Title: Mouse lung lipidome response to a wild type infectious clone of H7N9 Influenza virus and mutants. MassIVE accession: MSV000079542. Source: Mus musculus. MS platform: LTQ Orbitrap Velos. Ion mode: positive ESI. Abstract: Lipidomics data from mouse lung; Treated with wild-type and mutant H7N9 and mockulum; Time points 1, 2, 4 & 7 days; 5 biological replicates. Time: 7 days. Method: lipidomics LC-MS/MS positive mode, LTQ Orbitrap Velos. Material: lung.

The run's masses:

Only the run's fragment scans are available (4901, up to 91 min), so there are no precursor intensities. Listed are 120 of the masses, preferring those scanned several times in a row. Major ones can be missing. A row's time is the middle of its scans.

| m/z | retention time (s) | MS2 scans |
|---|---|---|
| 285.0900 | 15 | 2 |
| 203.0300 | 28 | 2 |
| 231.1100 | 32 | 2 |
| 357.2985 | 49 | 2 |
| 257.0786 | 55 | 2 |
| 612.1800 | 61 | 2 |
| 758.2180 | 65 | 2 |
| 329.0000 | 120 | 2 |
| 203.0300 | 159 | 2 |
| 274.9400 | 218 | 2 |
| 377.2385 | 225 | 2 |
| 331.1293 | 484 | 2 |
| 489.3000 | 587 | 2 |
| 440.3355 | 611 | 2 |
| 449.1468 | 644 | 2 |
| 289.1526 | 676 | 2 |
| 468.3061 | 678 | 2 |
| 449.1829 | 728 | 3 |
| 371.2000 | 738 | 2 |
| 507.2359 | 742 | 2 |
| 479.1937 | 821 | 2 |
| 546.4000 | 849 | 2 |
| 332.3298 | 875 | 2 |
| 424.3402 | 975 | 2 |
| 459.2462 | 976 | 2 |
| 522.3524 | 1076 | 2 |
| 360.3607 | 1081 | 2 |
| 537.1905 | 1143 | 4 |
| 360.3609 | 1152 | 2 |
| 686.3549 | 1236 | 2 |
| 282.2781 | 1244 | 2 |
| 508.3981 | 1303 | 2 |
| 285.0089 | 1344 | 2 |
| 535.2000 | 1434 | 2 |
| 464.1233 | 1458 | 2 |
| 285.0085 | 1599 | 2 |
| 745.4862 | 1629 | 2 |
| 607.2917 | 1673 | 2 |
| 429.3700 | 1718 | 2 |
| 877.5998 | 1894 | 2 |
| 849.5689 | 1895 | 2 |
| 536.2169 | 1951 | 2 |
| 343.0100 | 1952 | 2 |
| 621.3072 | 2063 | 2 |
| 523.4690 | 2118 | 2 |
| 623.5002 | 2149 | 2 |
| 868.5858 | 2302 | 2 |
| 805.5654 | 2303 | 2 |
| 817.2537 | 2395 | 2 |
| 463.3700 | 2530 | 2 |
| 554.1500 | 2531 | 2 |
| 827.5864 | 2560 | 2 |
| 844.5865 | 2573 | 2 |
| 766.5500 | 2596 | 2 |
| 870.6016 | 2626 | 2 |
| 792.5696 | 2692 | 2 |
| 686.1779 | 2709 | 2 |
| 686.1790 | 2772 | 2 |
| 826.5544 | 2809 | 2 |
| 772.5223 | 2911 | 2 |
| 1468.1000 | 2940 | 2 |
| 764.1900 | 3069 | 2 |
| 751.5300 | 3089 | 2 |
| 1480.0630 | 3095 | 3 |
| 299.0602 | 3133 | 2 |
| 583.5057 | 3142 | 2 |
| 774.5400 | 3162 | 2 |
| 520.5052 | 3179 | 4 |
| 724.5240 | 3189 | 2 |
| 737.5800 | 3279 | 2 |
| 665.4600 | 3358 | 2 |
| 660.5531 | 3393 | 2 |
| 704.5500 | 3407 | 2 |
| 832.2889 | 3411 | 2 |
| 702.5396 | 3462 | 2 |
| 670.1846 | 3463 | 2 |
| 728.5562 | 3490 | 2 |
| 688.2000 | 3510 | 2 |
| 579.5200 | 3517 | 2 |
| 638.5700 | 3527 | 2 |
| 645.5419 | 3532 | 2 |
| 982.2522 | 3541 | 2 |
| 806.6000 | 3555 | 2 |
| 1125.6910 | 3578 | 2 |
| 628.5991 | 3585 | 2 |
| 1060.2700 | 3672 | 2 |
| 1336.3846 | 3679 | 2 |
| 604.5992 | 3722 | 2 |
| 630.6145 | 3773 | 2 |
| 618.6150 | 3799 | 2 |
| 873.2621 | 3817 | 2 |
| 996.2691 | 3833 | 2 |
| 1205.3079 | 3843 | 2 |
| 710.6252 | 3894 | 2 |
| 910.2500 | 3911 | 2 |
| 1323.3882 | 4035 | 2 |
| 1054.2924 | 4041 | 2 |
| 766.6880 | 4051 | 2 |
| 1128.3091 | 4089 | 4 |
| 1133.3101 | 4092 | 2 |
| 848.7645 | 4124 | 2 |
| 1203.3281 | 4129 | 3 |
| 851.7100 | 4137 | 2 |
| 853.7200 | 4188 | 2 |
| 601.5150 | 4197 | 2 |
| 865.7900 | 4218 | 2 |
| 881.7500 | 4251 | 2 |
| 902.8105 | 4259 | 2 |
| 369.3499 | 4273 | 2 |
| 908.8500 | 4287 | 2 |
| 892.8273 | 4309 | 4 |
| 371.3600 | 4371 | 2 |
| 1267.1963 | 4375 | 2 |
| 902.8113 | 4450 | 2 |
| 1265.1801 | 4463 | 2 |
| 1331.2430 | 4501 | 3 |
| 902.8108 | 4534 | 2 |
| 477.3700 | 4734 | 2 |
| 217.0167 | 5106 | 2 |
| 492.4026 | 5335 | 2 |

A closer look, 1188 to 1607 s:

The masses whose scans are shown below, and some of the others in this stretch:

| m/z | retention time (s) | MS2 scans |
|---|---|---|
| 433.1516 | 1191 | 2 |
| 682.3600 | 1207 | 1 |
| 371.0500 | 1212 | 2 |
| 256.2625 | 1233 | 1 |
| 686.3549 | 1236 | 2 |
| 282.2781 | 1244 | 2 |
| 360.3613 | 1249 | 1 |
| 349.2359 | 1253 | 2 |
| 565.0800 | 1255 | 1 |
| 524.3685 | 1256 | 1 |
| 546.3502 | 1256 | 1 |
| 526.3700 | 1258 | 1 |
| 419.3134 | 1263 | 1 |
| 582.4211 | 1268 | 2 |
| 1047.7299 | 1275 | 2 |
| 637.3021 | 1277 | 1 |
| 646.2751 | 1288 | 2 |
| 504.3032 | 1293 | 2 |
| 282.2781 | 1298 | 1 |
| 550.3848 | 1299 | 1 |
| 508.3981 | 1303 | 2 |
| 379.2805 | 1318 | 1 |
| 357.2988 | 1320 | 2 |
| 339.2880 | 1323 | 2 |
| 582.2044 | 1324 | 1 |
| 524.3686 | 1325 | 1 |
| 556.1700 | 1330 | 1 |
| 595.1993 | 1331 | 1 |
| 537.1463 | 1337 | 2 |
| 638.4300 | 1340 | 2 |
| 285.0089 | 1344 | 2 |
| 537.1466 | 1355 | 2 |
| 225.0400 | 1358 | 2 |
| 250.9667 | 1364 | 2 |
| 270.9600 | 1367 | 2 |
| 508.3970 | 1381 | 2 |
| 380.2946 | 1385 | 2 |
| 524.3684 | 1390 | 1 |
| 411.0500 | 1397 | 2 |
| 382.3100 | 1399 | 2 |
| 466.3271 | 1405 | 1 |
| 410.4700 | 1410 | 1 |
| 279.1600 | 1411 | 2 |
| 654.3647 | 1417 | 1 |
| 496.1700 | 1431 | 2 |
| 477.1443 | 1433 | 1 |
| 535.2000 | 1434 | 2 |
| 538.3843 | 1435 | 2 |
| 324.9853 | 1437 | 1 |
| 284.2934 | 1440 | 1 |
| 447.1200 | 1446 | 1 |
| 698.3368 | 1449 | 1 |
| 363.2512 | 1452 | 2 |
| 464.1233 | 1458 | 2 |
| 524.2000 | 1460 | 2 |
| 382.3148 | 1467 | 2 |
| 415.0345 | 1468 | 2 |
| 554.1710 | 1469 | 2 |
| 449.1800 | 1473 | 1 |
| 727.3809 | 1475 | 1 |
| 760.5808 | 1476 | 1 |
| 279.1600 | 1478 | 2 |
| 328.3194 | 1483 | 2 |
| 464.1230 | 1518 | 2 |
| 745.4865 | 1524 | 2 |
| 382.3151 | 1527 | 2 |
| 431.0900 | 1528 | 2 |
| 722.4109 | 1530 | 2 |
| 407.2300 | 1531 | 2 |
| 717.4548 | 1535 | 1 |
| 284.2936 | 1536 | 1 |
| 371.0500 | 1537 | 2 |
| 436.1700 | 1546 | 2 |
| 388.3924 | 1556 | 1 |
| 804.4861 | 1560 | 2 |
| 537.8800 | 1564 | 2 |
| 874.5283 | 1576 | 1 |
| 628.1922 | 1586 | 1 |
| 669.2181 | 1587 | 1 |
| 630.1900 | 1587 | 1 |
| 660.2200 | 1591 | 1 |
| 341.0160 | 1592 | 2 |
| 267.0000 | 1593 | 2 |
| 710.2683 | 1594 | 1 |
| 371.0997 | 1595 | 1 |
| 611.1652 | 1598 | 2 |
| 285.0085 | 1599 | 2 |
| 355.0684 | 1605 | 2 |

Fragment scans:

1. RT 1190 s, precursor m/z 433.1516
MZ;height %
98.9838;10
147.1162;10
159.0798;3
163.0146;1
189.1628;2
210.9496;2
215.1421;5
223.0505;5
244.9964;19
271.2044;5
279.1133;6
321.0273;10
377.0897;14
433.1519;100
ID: Precursor loses C4H8 to 377.0897. Small ions: 147.1162 C11H15+. Formula candidates: C24H27NaO4P+, score 0.13.

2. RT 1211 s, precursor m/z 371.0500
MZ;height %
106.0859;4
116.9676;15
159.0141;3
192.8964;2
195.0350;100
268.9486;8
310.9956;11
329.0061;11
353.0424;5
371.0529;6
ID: Formula candidates: C15H16FN2O4S2+, score 0.36.

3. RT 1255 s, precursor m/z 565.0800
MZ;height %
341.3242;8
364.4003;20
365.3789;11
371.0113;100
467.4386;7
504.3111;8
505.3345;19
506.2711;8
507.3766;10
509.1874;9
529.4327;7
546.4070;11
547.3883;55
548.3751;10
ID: Ion formula probably C16H27N2O16P2+.

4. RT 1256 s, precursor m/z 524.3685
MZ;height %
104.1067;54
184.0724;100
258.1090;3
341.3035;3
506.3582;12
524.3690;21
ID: Lipid: LPC 18:0 (C26H54NO7P, [M+H]+). The spectrum gives chain length, not branching or attachment site.

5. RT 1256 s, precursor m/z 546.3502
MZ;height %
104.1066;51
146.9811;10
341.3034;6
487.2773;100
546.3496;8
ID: Appears at about the same time as scan 4, and the two masses fit one molecule, C26H54NO7P, as [M+H]+ there and [M+Na]+ here. LPC 18:0, C26H54NO7P, [M+Na]+ (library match).

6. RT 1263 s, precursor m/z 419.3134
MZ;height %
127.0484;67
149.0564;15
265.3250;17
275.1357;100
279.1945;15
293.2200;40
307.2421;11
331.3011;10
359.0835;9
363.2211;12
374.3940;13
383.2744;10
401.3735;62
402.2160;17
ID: Fragments: 307.2421 C23H31+, 279.1945 C17H27O3+. Ion formula probably C26H43O4+. Much of the strong signal is not assigned to this ion.

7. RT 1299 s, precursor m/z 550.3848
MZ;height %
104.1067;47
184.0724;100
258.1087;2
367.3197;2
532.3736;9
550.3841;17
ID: Peaks explained: 532.3736 C28H55NO6P+, 184.0724 C5H15NO4P+, 104.1067 C5H14NO+. LPC 20:1, C28H56NO7P, [M+H]+; lysophosphatidylcholine by its class-specific fragments.

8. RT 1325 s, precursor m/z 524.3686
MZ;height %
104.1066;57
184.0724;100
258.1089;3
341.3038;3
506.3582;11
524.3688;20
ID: [M+H]+ of LPC 18:0, C26H54NO7P (rule-based lipid annotation).

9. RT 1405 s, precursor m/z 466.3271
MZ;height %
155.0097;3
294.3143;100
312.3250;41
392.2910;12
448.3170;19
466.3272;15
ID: C23H49NO6P+; most likely C23H48NO6P as [M+H]+. No structure assigned.

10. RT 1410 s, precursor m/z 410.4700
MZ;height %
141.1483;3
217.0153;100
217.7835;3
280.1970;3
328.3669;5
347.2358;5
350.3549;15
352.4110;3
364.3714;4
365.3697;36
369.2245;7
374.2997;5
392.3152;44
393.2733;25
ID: Ion formula probably C28H60N+. Much of the strong signal is not assigned to this ion.

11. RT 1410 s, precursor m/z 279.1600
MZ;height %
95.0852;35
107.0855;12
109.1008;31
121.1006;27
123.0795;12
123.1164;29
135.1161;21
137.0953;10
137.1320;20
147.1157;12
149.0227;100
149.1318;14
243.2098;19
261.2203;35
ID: Small ions: 135.1161 C10H15+, 123.1164 C9H15+, 121.1006 C9H13+, 109.1008 C8H13+, 95.0852 C7H11+.

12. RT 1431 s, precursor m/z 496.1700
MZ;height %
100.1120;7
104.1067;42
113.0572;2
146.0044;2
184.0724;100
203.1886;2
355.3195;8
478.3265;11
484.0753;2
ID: Small ions: 104.1067 C5H14NO+, 100.1120 C6H14N+. Commonly read as 104.1067 (choline), though other structures fit.

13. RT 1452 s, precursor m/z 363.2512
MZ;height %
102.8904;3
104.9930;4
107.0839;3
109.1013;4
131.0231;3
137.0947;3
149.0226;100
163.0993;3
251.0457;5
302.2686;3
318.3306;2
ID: C22H35O4+; most likely C22H34O4 as [M+H]+. No structure assigned. A better scan would help confirm this.

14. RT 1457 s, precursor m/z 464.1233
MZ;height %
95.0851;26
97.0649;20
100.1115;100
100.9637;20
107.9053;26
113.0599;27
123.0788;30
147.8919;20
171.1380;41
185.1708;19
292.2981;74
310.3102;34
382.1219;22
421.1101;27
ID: Small ions: 171.1380 C10H19O2+, 113.0599 C6H9O2+, 100.1115 C6H14N+, 97.0649 C6H9O+, 95.0851 C7H11+.

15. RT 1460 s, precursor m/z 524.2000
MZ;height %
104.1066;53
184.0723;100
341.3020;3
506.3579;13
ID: Small ions: 104.1066 C5H14NO+. Commonly read as 104.1066 (choline), though other structures fit. Formula candidates: C27H30N3O8+, score 0.20.

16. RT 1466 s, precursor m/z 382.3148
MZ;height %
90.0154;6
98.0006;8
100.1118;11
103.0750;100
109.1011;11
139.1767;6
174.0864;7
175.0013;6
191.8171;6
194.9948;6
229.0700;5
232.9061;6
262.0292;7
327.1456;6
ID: Small ions: 174.0864 C6H12N3O3+, 109.1011 C8H13+, 103.0750 C5H11O2+, 100.1118 C6H14N+.

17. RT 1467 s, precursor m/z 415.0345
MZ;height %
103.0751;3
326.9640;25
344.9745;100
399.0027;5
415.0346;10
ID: Reads as inorganic or metal-containing ion.

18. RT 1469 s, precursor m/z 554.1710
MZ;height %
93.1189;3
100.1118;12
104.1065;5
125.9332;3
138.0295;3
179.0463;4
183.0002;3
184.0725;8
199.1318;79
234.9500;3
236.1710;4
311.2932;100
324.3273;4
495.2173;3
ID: Small ions: 104.1065 C5H14NO+, 100.1118 C6H14N+.

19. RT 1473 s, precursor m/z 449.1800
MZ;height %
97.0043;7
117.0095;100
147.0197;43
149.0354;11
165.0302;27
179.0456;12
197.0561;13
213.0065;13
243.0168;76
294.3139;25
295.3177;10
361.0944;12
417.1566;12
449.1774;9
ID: Ion formula probably C20H35O7P2+.

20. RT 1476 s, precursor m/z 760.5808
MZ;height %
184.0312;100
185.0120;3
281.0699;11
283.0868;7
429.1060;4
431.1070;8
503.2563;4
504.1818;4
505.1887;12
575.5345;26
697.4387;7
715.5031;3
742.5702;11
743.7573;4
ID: The ion is C42H83NO8P+. Likely class: Glycerophospholipids.

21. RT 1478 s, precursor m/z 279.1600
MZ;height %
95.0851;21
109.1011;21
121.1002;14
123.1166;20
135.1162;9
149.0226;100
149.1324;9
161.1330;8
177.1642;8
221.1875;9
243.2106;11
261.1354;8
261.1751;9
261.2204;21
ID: Small ions: 135.1162 C10H15+, 123.1166 C9H15+, 121.1002 C9H13+, 109.1011 C8H13+, 95.0851 C7H11+. Formula candidates: C13H27O4S+, score 0.28.

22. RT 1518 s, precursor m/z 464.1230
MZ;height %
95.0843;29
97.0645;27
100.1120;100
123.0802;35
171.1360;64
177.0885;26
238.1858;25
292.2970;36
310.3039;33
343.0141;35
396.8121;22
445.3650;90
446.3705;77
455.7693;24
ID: Small ions: 123.0802 C8H11O+, 100.1120 C6H14N+, 97.0645 C6H9O+.

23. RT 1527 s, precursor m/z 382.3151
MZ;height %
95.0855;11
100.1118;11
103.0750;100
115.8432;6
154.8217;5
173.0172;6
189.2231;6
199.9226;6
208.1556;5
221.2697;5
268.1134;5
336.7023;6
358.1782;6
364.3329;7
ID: Small ions: 103.0750 C5H11O2+, 100.1118 C6H14N+, 95.0855 C7H11+.

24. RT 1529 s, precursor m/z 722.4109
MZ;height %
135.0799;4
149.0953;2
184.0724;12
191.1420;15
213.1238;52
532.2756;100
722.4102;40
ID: C42H57N3NaO6+; most likely C42H57N3O6 as [M+Na]+. No structure assigned.

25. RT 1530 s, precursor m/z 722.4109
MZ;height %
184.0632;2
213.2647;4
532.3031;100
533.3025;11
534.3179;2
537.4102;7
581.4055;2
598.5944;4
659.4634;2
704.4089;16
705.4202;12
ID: Tentatively Antioxidant TH-1790, Cc1cc(C(C)(C)C)c(O)c(C)c1Cn1c(=O)n(Cc2c(C)cc(C(C)(C)C)c(O)c2C)c(=O)n(Cc2c(C)cc(C(C)(C)C)c(O)c2C)c1=O (C42H57N3O6, [M+Na]+). Likely class: Benzene and substituted derivatives. A better scan would help confirm this.
Chance of each structure for C42H57N3O6 [M+Na]+: Antioxidant TH-1790, Cc1cc(C(C)(C)C)c(O)c(C)c1Cn1c(=O)n(Cc2c(C)cc(C(C)(C)C)c(O)c2C)c(=O)n(Cc2c(C)cc(C(C)(C)C)c(O)c2C)c1=O (53%); CCc1cc(Cn2c(=O)n(Cc3cc(CC)c(O)c(C(C)(C)C)c3)c(=O)n(Cc3cc(CC)c(O)c(C(C)(C)C)c3)c2=O)cc(C(C)(C)C)c1O (3%); CC(C)c1cc(Cn2c(=O)n(Cc3cc(C(C)C)c(O)c(C(C)C)c3)c(=O)n(Cc3cc(C(C)C)c(O)c(C(C)C)c3)c2=O)cc(C(C)C)c1O (3%); other (41%)

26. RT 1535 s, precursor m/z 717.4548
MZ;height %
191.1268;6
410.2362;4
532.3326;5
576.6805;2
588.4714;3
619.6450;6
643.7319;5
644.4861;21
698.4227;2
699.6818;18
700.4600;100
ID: Ion formula probably C42H61N4O6+. A better scan would help confirm this.

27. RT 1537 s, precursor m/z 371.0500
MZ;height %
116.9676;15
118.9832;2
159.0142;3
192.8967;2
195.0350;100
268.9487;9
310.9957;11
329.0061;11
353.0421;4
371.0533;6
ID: Formula candidates: C15H16FN2O4S2+, score 0.36.

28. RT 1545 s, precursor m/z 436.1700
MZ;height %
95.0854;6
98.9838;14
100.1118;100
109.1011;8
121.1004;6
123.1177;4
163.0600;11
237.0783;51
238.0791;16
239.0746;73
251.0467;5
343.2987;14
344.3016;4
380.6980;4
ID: Small ions: 121.1004 C9H13+, 109.1011 C8H13+, 100.1118 C6H14N+, 95.0854 C7H11+.

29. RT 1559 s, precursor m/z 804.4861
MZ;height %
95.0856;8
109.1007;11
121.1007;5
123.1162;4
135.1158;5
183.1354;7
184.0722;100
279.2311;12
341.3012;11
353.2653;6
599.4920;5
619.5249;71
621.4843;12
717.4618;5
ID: Small ions: 109.1007 C8H13+, 95.0856 C7H11+.

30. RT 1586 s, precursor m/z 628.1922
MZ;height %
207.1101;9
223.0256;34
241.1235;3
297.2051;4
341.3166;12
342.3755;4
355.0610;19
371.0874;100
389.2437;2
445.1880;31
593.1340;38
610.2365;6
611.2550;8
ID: Formula candidates: C30H34N3O10S+, score 0.09.

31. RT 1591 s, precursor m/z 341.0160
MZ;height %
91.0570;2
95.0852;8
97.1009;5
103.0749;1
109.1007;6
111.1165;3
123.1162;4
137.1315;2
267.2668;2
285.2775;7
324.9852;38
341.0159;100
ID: Small ions: 123.1162 C9H15+, 111.1165 C8H15+, 109.1007 C8H13+, 97.1009 C7H13+, 95.0852 C7H11+. Formula candidates: C10H15O9P2+, score 0.29.

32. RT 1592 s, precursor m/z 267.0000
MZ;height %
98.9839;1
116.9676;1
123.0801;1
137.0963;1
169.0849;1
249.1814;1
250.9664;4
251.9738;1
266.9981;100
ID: Unknown.

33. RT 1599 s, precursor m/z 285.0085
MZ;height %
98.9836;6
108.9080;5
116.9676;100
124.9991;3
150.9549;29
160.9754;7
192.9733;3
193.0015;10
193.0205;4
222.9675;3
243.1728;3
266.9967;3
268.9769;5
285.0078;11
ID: Reads as inorganic or metal-containing ion.

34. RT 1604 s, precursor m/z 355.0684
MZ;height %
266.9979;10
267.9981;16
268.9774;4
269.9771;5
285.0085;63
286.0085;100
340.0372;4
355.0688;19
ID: Reads as siloxane background ion. A better scan would help confirm this.

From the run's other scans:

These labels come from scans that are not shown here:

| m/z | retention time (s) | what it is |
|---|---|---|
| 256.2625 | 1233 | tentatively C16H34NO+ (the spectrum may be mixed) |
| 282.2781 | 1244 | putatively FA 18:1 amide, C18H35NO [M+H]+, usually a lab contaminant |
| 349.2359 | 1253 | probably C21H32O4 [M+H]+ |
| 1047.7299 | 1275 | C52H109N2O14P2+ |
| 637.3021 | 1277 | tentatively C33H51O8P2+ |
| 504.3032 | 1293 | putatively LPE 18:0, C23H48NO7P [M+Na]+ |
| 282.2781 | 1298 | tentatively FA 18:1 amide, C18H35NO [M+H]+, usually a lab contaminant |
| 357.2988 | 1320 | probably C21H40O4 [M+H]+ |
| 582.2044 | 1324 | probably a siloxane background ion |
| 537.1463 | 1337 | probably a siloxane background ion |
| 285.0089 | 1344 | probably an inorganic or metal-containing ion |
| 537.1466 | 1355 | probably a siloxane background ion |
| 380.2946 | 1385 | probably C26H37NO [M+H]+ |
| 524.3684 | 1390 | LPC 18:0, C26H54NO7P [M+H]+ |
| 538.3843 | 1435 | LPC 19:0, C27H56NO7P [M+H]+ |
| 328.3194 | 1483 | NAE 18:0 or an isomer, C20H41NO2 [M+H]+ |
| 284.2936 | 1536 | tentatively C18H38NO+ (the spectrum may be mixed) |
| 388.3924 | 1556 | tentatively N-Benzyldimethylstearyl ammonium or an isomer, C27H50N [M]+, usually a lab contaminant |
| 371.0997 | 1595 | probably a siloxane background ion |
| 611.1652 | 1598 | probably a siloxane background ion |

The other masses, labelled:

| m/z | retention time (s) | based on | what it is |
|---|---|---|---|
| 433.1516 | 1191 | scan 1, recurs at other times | unlabelled (perhaps background, or a peak's tail) |
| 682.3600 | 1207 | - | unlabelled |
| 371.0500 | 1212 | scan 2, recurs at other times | unlabelled (perhaps background, or a peak's tail) |
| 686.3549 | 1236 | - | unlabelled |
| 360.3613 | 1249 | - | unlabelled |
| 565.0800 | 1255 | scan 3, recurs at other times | tentatively C16H27N2O16P2+ (perhaps background, or a peak's tail) |
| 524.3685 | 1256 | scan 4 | LPC 18:0, C26H54NO7P [M+H]+ |
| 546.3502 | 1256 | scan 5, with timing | probably [M+Na]+ of the molecule that gives 524.3685 (LPC 18:0) |
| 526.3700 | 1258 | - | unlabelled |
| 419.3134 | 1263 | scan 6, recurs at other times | tentatively C26H43O4+ (the spectrum may be mixed) (perhaps background, or a peak's tail) |
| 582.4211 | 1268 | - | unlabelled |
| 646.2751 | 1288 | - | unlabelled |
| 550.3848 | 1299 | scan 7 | LPC 20:1, C28H56NO7P [M+H]+ |
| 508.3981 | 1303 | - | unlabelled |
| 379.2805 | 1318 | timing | probably [M+Na]+ of the molecule that gives 357.2988 (C21H40O4) |
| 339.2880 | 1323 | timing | probably [M+H-H2O]+ of the molecule that gives 357.2988 (C21H40O4) |
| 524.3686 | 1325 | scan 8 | LPC 18:0, C26H54NO7P [M+H]+ |
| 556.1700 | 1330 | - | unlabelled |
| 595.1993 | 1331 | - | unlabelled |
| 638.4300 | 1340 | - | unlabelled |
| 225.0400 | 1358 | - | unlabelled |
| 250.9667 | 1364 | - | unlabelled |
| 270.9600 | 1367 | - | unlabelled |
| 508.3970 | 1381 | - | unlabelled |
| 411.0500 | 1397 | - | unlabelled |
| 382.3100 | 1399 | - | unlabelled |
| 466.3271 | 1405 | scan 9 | probably C23H48NO6P [M+H]+ |
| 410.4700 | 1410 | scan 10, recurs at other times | tentatively C28H60N+ (the spectrum may be mixed) (perhaps background, or a peak's tail) |
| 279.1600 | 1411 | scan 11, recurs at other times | unlabelled (perhaps background, or a peak's tail) |
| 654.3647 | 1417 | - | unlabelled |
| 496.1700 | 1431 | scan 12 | unlabelled |
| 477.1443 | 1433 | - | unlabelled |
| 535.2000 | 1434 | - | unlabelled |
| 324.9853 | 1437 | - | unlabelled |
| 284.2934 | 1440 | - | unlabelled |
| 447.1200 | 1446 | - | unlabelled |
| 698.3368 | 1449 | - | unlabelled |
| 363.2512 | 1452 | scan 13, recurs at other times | probably C22H34O4 [M+H]+ (perhaps background, or a peak's tail) |
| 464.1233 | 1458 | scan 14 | unlabelled |
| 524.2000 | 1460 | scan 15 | unlabelled |
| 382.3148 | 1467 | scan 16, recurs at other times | unlabelled (perhaps background, or a peak's tail) |
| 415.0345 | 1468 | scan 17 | probably an inorganic or metal-containing ion |
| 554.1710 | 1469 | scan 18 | unlabelled |
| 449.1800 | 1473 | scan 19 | tentatively C20H35O7P2+ |
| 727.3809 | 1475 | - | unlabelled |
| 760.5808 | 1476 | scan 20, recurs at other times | C42H83NO8P+ (perhaps background, or a peak's tail) |
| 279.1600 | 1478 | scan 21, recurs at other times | unlabelled (perhaps background, or a peak's tail) |
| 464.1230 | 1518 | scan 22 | unlabelled |
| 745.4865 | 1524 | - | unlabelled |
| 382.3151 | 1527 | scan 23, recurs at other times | unlabelled (perhaps background, or a peak's tail) |
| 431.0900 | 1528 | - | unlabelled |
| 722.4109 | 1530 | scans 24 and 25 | tentatively Antioxidant TH-1790, C42H57N3O6 [M+Na]+, usually a lab contaminant |
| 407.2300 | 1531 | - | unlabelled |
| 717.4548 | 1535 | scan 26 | tentatively C42H61N4O6+ |
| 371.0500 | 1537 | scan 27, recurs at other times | unlabelled (perhaps background, or a peak's tail) |
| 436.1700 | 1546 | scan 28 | unlabelled |
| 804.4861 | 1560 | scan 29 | unlabelled |
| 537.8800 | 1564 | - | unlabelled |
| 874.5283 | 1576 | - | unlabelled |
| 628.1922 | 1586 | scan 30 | unlabelled |
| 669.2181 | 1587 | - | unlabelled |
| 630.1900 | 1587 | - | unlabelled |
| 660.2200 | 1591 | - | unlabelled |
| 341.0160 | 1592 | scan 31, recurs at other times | unlabelled (perhaps background, or a peak's tail) |
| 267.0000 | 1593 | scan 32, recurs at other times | unlabelled (perhaps background, or a peak's tail) |
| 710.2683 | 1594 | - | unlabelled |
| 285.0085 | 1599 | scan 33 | probably an inorganic or metal-containing ion |
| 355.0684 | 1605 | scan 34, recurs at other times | probably a siloxane background ion (perhaps background, or a peak's tail) |

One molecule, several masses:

- At 1256 s, 2 masses probably come from one molecule, LPC 18:0 (C26H54NO7P): 524.3685 [M+H]+ and 546.3502 [M+Na]+.
- At 1320 s, 3 masses probably come from one molecule, C21H40O4: 357.2988 [M+H]+, 379.2805 [M+Na]+ and 339.2880 [M+H-H2O]+.